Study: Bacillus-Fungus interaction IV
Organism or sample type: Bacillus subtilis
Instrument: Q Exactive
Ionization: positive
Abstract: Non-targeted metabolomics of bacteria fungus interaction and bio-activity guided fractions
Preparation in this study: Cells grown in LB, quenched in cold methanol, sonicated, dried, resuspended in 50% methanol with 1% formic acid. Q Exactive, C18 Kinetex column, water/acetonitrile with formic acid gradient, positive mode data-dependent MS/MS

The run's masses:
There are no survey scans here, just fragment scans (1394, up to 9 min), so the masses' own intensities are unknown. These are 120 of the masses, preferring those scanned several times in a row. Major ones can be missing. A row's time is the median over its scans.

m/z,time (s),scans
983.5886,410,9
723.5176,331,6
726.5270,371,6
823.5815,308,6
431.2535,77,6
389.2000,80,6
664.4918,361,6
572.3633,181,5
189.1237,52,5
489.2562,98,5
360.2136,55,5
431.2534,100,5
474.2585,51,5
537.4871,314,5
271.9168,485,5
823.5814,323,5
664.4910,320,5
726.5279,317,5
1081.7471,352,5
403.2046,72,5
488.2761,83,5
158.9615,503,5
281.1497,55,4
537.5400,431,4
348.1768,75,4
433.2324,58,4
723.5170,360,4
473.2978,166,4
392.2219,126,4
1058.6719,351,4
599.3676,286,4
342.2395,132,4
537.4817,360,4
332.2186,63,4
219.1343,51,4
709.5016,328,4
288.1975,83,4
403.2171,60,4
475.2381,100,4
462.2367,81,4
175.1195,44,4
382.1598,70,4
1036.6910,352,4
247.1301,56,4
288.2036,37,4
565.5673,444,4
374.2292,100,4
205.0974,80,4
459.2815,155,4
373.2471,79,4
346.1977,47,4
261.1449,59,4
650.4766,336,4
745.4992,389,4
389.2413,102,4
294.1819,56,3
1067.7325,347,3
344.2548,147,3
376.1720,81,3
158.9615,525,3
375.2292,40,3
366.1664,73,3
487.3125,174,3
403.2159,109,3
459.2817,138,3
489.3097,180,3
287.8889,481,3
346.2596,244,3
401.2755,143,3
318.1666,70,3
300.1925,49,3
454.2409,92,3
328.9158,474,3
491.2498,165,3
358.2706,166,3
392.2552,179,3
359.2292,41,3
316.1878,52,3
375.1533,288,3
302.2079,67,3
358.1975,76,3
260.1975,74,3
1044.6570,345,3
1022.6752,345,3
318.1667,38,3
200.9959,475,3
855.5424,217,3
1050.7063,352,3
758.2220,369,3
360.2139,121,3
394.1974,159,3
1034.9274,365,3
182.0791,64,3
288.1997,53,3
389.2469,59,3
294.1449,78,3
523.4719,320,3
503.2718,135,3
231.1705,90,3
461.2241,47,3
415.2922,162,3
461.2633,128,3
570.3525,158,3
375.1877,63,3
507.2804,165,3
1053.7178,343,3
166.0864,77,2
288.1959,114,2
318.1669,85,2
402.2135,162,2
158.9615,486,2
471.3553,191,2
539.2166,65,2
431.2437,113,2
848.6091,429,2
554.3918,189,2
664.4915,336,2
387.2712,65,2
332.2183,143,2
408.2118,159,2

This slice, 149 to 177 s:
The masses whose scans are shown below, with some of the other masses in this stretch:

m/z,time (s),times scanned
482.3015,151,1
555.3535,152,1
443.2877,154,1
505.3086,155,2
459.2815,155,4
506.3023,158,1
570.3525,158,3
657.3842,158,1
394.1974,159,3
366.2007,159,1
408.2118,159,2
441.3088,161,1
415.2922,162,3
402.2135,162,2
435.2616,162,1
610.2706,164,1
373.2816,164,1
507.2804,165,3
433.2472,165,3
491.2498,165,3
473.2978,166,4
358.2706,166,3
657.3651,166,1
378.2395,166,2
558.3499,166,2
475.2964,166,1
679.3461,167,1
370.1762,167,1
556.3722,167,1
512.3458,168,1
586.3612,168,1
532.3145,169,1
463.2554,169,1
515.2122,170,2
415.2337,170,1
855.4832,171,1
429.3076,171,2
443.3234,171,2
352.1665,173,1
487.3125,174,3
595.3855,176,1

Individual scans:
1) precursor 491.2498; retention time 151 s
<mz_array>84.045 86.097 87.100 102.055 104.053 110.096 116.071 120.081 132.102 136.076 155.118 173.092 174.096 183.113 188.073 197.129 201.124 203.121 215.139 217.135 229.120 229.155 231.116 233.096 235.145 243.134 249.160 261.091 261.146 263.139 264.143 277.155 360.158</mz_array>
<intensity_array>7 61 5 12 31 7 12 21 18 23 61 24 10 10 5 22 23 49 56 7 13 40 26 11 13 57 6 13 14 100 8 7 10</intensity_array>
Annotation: Ion C24H35N4O7+, likely [M+H]+ of C24H34N4O7; structure open. A better scan would help confirm this. (p = 0.84).
Assigned peaks:
- 84.045 C4H6NO+
- 86.097 C5H12N+
- 102.055 C4H8NO2+
- 110.096 C7H12N+
- 116.071 C5H10NO2+
- 120.081 C8H10N+
- 132.102 C6H14NO2+
- 136.076 C8H10NO+
- 155.118 C8H15N2O+
- 173.092 C7H13N2O3+
- 183.113 C9H15N2O2+
- 197.129 C10H17N2O2+
- 201.124 C9H17N2O3+
- 215.139 C10H19N2O3+
- 229.120 C13H15N3O+•
- 229.155 C11H21N2O3+
- 231.116 C18H15+
- 233.096 C17H13O+
- 235.145 C13H19N2O2+
- 243.134 C11H19N2O4+
- 249.160 C14H21N2O2+
- 261.091 C18H13O2+
- 261.146 C11H21N2O5+
- 263.139 C14H19N2O3+
- 277.155 C15H21N2O3+

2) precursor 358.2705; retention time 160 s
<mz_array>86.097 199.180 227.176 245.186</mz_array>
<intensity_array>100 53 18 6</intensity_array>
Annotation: Ion C18H36N3O4+, likely [M+H]+ of C18H35N3O4; structure open. (p = 0.99).
Structure candidates for C18H35N3O4 [M+H]+, most likely first:
- Leu-leu-leu, CC(C)CC(N)C(=O)NC(CC(C)C)C(=O)NC(CC(C)C)C(=O)O, p=0.15
- Ile-Ile-Ile, CCC(C)C(N)C(=O)NC(C(=O)NC(C(=O)O)C(C)CC)C(C)CC, p=0.04
- something else, p=0.81
Assigned peaks:
- 86.097 C5H12N+
- 199.180 C11H23N2O+
- 227.176 C12H23N2O2+
- 245.186 C12H25N2O3+

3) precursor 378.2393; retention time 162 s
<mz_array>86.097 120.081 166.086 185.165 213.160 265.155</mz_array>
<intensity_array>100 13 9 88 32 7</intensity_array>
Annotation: [M+H]+ of C20H31N3O4; a weak lead is Ile-Val-Phe, CCC(C)C(N)C(=O)NC(C(=O)NC(Cc1ccccc1)C(=O)O)C(C)C or something close to it. (p = 0.52). Class: Polypeptides.
Structure candidates for C20H31N3O4 [M+H]+, most likely first:
- Ile-Val-Phe, CCC(C)C(N)C(=O)NC(C(=O)NC(Cc1ccccc1)C(=O)O)C(C)C, p=0.13
- Leu-Val-Phe, CC(C)CC(N)C(=O)NC(C(=O)NC(Cc1ccccc1)C(=O)O)C(C)C, p=0.10
- Val-Leu-Phe, CC(C)CC(NC(=O)C(N)C(C)C)C(=O)NC(Cc1ccccc1)C(=O)O, p=0.07
- Val-Ile-Phe, CCC(C)C(NC(=O)C(N)C(C)C)C(=O)NC(Cc1ccccc1)C(=O)O, p=0.06
- something else, p=0.64
Assigned peaks:
- 86.097 C5H12N+
- 120.081 C8H10N+
- 166.086 C9H12NO2+
- 185.165 C10H21N2O+
- 213.160 C11H21N2O2+
- 265.155 C14H21N2O3+

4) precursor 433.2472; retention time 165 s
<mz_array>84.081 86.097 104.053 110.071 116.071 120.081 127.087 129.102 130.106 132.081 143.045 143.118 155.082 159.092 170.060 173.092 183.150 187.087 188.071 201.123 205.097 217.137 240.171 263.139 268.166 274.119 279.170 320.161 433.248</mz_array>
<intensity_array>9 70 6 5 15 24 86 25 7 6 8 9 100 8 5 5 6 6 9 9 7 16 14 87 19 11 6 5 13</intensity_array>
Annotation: Best ion formula, uncertain: C22H33N4O5+. A better scan would help confirm this. (p = 0.61).
Assigned peaks:
- 84.081 C5H10N+
- 86.097 C5H12N+
- 110.071 C5H8N3+
- 116.071 C5H10NO2+
- 120.081 C8H10N+
- 127.087 C6H11N2O+
- 129.102 C6H13N2O+
- 132.081 C9H10N+
- 143.045 C5H7N2O3+
- 143.118 C7H15N2O+
- 155.082 C7H11N2O2+
- 159.092 C10H11N2+
- 170.060 C11H8NO+
- 173.092 C7H13N2O3+
- 183.150 C10H19N2O+
- 187.087 C11H11N2O+
- 188.071 C11H10NO2+
- 201.123 C9H17N2O3+
- 205.097 C11H13N2O2+
- 240.171 C12H22N3O2+
- 263.139 C14H19N2O3+
- 268.166 C13H22N3O3+
- 274.119 C14H16N3O3+
- 279.170 C15H23N2O3+
- 320.161 C16H22N3O4+
- 433.248 C22H33N4O5+ precursor

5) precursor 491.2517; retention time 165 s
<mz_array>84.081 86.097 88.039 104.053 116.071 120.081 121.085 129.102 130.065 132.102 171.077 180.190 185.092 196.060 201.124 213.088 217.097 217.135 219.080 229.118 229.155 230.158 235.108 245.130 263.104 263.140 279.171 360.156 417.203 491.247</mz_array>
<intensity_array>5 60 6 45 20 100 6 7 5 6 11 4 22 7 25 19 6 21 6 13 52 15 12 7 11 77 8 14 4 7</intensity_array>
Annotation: [M+H]+ of C24H34N4O7; a weak lead is CCC(C)C(NC(=O)C(N)CC(=O)O)C(=O)N1CCCC1C(=O)NC(Cc1ccccc1)C(=O)O or something close to it. A better scan would help confirm this. (p = 0.51).
Structure candidates for C24H34N4O7 [M+H]+, most likely first:
- CCC(C)C(NC(=O)C(N)CC(=O)O)C(=O)N1CCCC1C(=O)NC(Cc1ccccc1)C(=O)O, p=0.18
- CC(C)C(NC(=O)C(N)CCC(=O)O)C(=O)N1CCCC1C(=O)NC(Cc1ccccc1)C(=O)O (in silico), p=0.03
- CC(C)CC(NC(=O)C(N)CC(=O)O)C(=O)N1CCCC1C(=O)NC(Cc1ccccc1)C(=O)O (in silico), p=0.03
- something else, p=0.76
Assigned peaks:
- 84.081 C5H10N+
- 86.097 C5H12N+
- 88.039 C3H6NO2+
- 116.071 C5H10NO2+
- 120.081 C8H10N+
- 129.102 C6H13N2O+
- 130.065 C9H8N+
- 132.102 C6H14NO2+
- 171.077 C7H11N2O3+
- 185.092 C8H13N2O3+
- 196.060 C9H10NO4+
- 201.124 C9H17N2O3+
- 213.088 C9H13N2O4+
- 217.097 C12H13N2O2+
- 229.118 C10H17N2O4+
- 229.155 C11H21N2O3+
- 235.108 C12H15N2O3+
- 263.104 C13H15N2O4+
- 263.140 C14H19N2O3+
- 279.171 C15H23N2O3+
- 360.156 C18H22N3O5+
- 417.203 C22H29N2O6+ loss of C2H6N2O
- 491.247 C24H35N4O7+ precursor

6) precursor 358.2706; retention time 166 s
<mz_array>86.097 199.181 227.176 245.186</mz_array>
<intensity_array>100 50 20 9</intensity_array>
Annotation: Ion C18H36N3O4+, likely [M+H]+ of C18H35N3O4; structure open. (p = 0.99).
Structure candidates for C18H35N3O4 [M+H]+, most likely first:
- Leu-leu-leu, CC(C)CC(N)C(=O)NC(CC(C)C)C(=O)NC(CC(C)C)C(=O)O, p=0.15
- Ile-Ile-Ile, CCC(C)C(N)C(=O)NC(C(=O)NC(C(=O)O)C(C)CC)C(C)CC, p=0.04
- something else, p=0.81
Assigned peaks:
- 86.097 C5H12N+
- 199.181 C11H23N2O+
- 227.176 C12H23N2O2+
- 245.186 C12H25N2O3+

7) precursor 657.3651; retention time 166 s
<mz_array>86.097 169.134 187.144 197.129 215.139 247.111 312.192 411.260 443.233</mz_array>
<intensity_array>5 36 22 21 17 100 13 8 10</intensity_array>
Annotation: Ion C30H53N6O8S+, likely [M+H]+ of C30H52N6O8S; structure open. (p = 0.74).
Assigned peaks:
- 86.097 C5H12N+
- 169.134 C9H17N2O+
- 187.144 C9H19N2O2+
- 197.129 C10H17N2O2+
- 215.139 C10H19N2O3+
- 312.192 C15H26N3O4+
- 411.260 C20H35N4O5+
- 443.233 C20H35N4O5S+

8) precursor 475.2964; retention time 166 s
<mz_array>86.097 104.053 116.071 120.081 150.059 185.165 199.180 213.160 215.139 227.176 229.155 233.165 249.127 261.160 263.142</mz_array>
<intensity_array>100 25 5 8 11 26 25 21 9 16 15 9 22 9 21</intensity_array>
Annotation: Ion C22H43N4O5S+, likely [M+H]+ of C22H42N4O5S; structure open. (p = 0.99).
Assigned peaks:
- 86.097 C5H12N+
- 104.053 C4H10NS+
- 116.071 C5H10NO2+
- 120.081 C8H10N+
- 150.059 C5H12NO2S+
- 185.165 C10H21N2O+
- 199.180 C11H23N2O+
- 213.160 C11H21N2O2+
- 215.139 C10H19N2O3+
- 227.176 C12H23N2O2+
- 229.155 C11H21N2O3+
- 233.165 C14H21N2O+
- 261.160 C15H21N2O2+
- 263.142 C11H23N2O3S+

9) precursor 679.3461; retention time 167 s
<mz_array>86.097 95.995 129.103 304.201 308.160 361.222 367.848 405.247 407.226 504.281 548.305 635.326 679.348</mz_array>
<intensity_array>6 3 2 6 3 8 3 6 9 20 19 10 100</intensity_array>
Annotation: Elutes with scan 7, and together they fit one molecule, C30H52N6O8S, as [M+H]+ there and [M+Na]+ here. So this ion is probably C30H52N6NaO8S+.
Assigned peaks:
- 86.097 C5H12N+
- 95.995 C3N2O2+•
- 129.103 C6H13N2O+
- 304.201 C15H27N3NaO2+
- 308.160 C15H22N3O4+
- 679.348 C30H52N6NaO8S+ precursor

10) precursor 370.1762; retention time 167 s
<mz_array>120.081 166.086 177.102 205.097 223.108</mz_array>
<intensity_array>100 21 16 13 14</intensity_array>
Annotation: [M+H]+ of C20H23N3O4; probably Phe-Gly-Phe, NC(Cc1ccccc1)C(=O)NCC(=O)NC(Cc1ccccc1)C(=O)O or a near isomer. (p = 0.77).
Assigned peaks:
- 120.081 C8H10N+
- 166.086 C9H12NO2+
- 177.102 C10H13N2O+
- 205.097 C11H13N2O2+
- 223.108 C11H15N2O3+

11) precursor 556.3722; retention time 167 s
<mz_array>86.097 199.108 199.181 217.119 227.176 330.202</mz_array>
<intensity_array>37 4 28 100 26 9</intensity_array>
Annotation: Ion C27H50N5O7+, likely [M+H]+ of C27H49N5O7; structure open. (p = 0.96). Class: Polypeptides.
Assigned peaks:
- 86.097 C5H12N+
- 199.108 C9H15N2O3+
- 199.181 C11H23N2O+
- 217.119 C9H17N2O4+
- 227.176 C12H23N2O2+
- 330.202 C15H28N3O5+

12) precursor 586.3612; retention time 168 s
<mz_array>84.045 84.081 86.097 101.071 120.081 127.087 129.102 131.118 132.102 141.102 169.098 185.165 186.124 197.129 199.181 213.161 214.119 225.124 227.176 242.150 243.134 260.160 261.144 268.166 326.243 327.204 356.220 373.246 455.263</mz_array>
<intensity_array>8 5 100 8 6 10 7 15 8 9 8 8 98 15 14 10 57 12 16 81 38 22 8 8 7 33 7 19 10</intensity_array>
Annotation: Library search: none. No confident formula. Small ions: 169.098 C8H13N2O2+, 141.102 C7H13N2O+, 132.102 C6H14NO2+, 131.118 C6H15N2O+, 129.102 C6H13N2O+, 127.087 C6H11N2O+, 120.081 C8H10N+, 101.071 C4H9N2O+, 86.097 C5H12N+, 84.081 C5H10N+, 84.045 C4H6NO+. Often a marker: 86.097 (leucine or isoleucine immonium); isomers are possible.

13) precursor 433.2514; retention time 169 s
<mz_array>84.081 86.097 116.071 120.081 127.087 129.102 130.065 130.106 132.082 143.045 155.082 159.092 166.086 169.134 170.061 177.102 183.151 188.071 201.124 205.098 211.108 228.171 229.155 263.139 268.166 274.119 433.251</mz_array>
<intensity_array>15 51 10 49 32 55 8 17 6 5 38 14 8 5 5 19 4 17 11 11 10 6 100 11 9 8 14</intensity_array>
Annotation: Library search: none. No confident formula. Small ions: 159.092 C10H11N2+, 155.082 C7H11N2O2+, 132.082 C9H10N+, 130.065 C9H8N+, 129.102 C6H13N2O+, 127.087 C6H11N2O+, 120.081 C8H10N+, 116.071 C5H10NO2+, 86.097 C5H12N+, 84.081 C5H10N+. Often a marker: 120.081 (phenylalanine immonium), 86.097 (leucine or isoleucine immonium), 84.081 (lysine or pipecolate immonium); isomers are possible.

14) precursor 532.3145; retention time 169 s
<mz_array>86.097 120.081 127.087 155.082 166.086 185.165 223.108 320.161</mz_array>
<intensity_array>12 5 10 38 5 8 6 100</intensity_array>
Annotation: Ion C27H42N5O6+, likely [M+H]+ of C27H41N5O6; structure open. (p = 0.84). Class: Polypeptides.
Assigned peaks:
- 86.097 C5H12N+
- 120.081 C8H10N+
- 127.087 C6H11N2O+
- 155.082 C7H11N2O2+
- 166.086 C9H12NO2+
- 185.165 C10H21N2O+
- 223.108 C11H15N2O3+
- 320.161 C16H22N3O4+

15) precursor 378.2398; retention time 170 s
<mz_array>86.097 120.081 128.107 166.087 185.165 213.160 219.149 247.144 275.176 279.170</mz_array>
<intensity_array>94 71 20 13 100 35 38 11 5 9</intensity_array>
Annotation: [M+H]+ of C20H31N3O4; a weak lead is Val-Leu-Phe, CC(C)CC(NC(=O)C(N)C(C)C)C(=O)NC(Cc1ccccc1)C(=O)O or something close to it. (p = 0.51). Class: Polypeptides.
Assigned peaks:
- 86.097 C5H12N+
- 120.081 C8H10N+
- 128.107 C7H14NO+
- 166.087 C9H12NO2+
- 185.165 C10H21N2O+
- 213.160 C11H21N2O2+
- 219.149 C13H19N2O+
- 247.144 C14H19N2O2+
- 275.176 C16H23N2O2+
- 279.170 C15H23N2O3+ loss of C5H9NO

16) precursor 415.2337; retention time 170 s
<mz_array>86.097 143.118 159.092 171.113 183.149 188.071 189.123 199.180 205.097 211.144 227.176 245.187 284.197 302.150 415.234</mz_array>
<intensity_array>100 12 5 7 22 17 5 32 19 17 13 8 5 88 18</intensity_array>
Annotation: [M+H]+ of C22H30N4O4; a weak lead is CC(C)CC(N)C(=O)N1CCCC1C(=O)NC(Cc1c[nH]c2ccccc12)C(=O)O or something close to it. (p = 0.52). Class: Carboxylic acids and derivatives.
Structure candidates for C22H30N4O4 [M+H]+, most likely first:
- CC(C)CC(N)C(=O)N1CCCC1C(=O)NC(Cc1c[nH]c2ccccc12)C(=O)O, p=0.25
- CCC(C)C(N)C(=O)N1CCCC1C(=O)NC(Cc1c[nH]c2ccccc12)C(=O)O, p=0.18
- something else, p=0.57
Assigned peaks:
- 86.097 C5H12N+
- 143.118 C7H15N2O+
- 159.092 C10H11N2+
- 171.113 C8H15N2O2+
- 183.149 C10H19N2O+
- 188.071 C11H10NO2+
- 189.123 C8H17N2O3+
- 199.180 C11H23N2O+
- 205.097 C11H13N2O2+
- 211.144 C11H19N2O2+
- 227.176 C12H23N2O2+
- 245.187 C12H25N2O3+
- 284.197 C14H26N3O3+
- 302.150 C16H20N3O3+
- 415.234 C22H31N4O4+ precursor

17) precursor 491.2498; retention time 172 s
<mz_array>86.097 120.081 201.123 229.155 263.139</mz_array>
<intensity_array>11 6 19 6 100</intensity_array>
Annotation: [M+H]+ of C24H34N4O7; a weak lead is CCC(C)C(NC(=O)C(N)CC(=O)O)C(=O)N1CCCC1C(=O)NC(Cc1ccccc1)C(=O)O or something close to it. (p = 0.52).
Structure candidates for C24H34N4O7 [M+H]+, most likely first:
- CCC(C)C(NC(=O)C(N)CC(=O)O)C(=O)N1CCCC1C(=O)NC(Cc1ccccc1)C(=O)O, p=0.22
- CC(C)C(NC(=O)C(N)CCC(=O)O)C(=O)N1CCCC1C(=O)NC(Cc1ccccc1)C(=O)O (in silico), p=0.04
- CC(C)CC(NC(=O)C(N)CC(=O)O)C(=O)N1CCCC1C(=O)NC(Cc1ccccc1)C(=O)O (in silico), p=0.04
- something else, p=0.70
Assigned peaks:
- 86.097 C5H12N+
- 120.081 C8H10N+
- 201.123 C9H17N2O3+
- 229.155 C11H21N2O3+
- 263.139 C14H19N2O3+

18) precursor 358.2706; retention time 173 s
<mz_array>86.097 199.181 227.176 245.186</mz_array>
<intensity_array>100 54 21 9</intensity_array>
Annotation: Ion C18H36N3O4+, likely [M+H]+ of C18H35N3O4; structure open. (p = 0.99).
Structure candidates for C18H35N3O4 [M+H]+, most likely first:
- Leu-leu-leu, CC(C)CC(N)C(=O)NC(CC(C)C)C(=O)NC(CC(C)C)C(=O)O, p=0.15
- Ile-Ile-Ile, CCC(C)C(N)C(=O)NC(C(=O)NC(C(=O)O)C(C)CC)C(C)CC, p=0.04
- something else, p=0.81
Assigned peaks:
- 86.097 C5H12N+
- 199.181 C11H23N2O+
- 227.176 C12H23N2O2+
- 245.186 C12H25N2O3+

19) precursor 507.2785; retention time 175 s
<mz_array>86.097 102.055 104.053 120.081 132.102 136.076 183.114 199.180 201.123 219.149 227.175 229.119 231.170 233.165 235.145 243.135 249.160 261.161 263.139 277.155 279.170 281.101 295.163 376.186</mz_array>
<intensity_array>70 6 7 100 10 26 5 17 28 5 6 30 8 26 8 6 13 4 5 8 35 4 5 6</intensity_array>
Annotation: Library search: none. No confident formula. Small ions: 136.076 C8H10NO+, 132.102 C6H14NO2+, 120.081 C8H10N+, 102.055 C4H8NO2+, 86.097 C5H12N+. Often a marker: 136.076 (tyrosine immonium), 120.081 (phenylalanine immonium), 86.097 (leucine or isoleucine immonium); isomers are possible.

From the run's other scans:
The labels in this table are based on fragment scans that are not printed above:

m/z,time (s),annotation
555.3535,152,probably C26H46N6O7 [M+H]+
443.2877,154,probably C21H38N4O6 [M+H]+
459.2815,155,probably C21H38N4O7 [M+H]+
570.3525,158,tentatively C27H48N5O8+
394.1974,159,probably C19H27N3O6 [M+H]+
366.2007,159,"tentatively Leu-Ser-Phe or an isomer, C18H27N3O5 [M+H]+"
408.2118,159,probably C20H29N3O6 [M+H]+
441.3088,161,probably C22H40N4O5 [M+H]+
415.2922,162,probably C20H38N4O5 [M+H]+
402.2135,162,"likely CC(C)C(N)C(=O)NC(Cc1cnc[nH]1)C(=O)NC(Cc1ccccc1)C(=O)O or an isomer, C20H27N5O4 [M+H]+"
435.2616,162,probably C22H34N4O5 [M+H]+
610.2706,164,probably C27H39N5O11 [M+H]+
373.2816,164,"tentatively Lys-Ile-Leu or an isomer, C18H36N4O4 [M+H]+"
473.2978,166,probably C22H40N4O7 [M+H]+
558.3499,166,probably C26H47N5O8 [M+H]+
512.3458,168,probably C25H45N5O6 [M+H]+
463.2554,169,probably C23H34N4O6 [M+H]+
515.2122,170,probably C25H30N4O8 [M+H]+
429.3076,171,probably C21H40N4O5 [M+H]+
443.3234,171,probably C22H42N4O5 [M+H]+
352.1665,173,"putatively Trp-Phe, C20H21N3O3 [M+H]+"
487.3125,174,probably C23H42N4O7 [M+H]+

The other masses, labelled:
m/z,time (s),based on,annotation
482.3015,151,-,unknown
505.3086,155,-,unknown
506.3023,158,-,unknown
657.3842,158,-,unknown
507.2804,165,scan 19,unknown
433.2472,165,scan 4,tentatively C22H33N4O5+
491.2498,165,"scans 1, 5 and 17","tentatively CCC(C)C(NC(=O)C(N)CC(=O)O)C(=O)N1CCCC1C(=O)NC(Cc1ccccc1)C(=O)O or an isomer, C24H34N4O7 [M+H]+"
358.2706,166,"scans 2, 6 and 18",probably C18H35N3O4 [M+H]+
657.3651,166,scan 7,probably C30H52N6O8S [M+H]+
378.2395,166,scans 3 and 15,"tentatively Ile-Val-Phe or an isomer, C20H31N3O4 [M+H]+"
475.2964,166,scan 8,probably C22H42N4O5S [M+H]+
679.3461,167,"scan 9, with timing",probably [M+Na]+ of the molecule that gives 657.3651 (C30H52N6O8S)
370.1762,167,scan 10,"likely Phe-Gly-Phe or an isomer, C20H23N3O4 [M+H]+"
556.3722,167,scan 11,probably C27H49N5O7 [M+H]+
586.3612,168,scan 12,unknown
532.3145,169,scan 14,probably C27H41N5O6 [M+H]+
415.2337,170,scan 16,"tentatively CC(C)CC(N)C(=O)N1CCCC1C(=O)NC(Cc1c[nH]c2ccccc12)C(=O)O or an isomer, C22H30N4O4 [M+H]+"
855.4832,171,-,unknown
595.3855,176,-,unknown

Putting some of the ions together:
- At 166 s, 2 masses probably come from one molecule, C30H52N6O8S: 657.3651 [M+H]+ and 679.3461 [M+Na]+.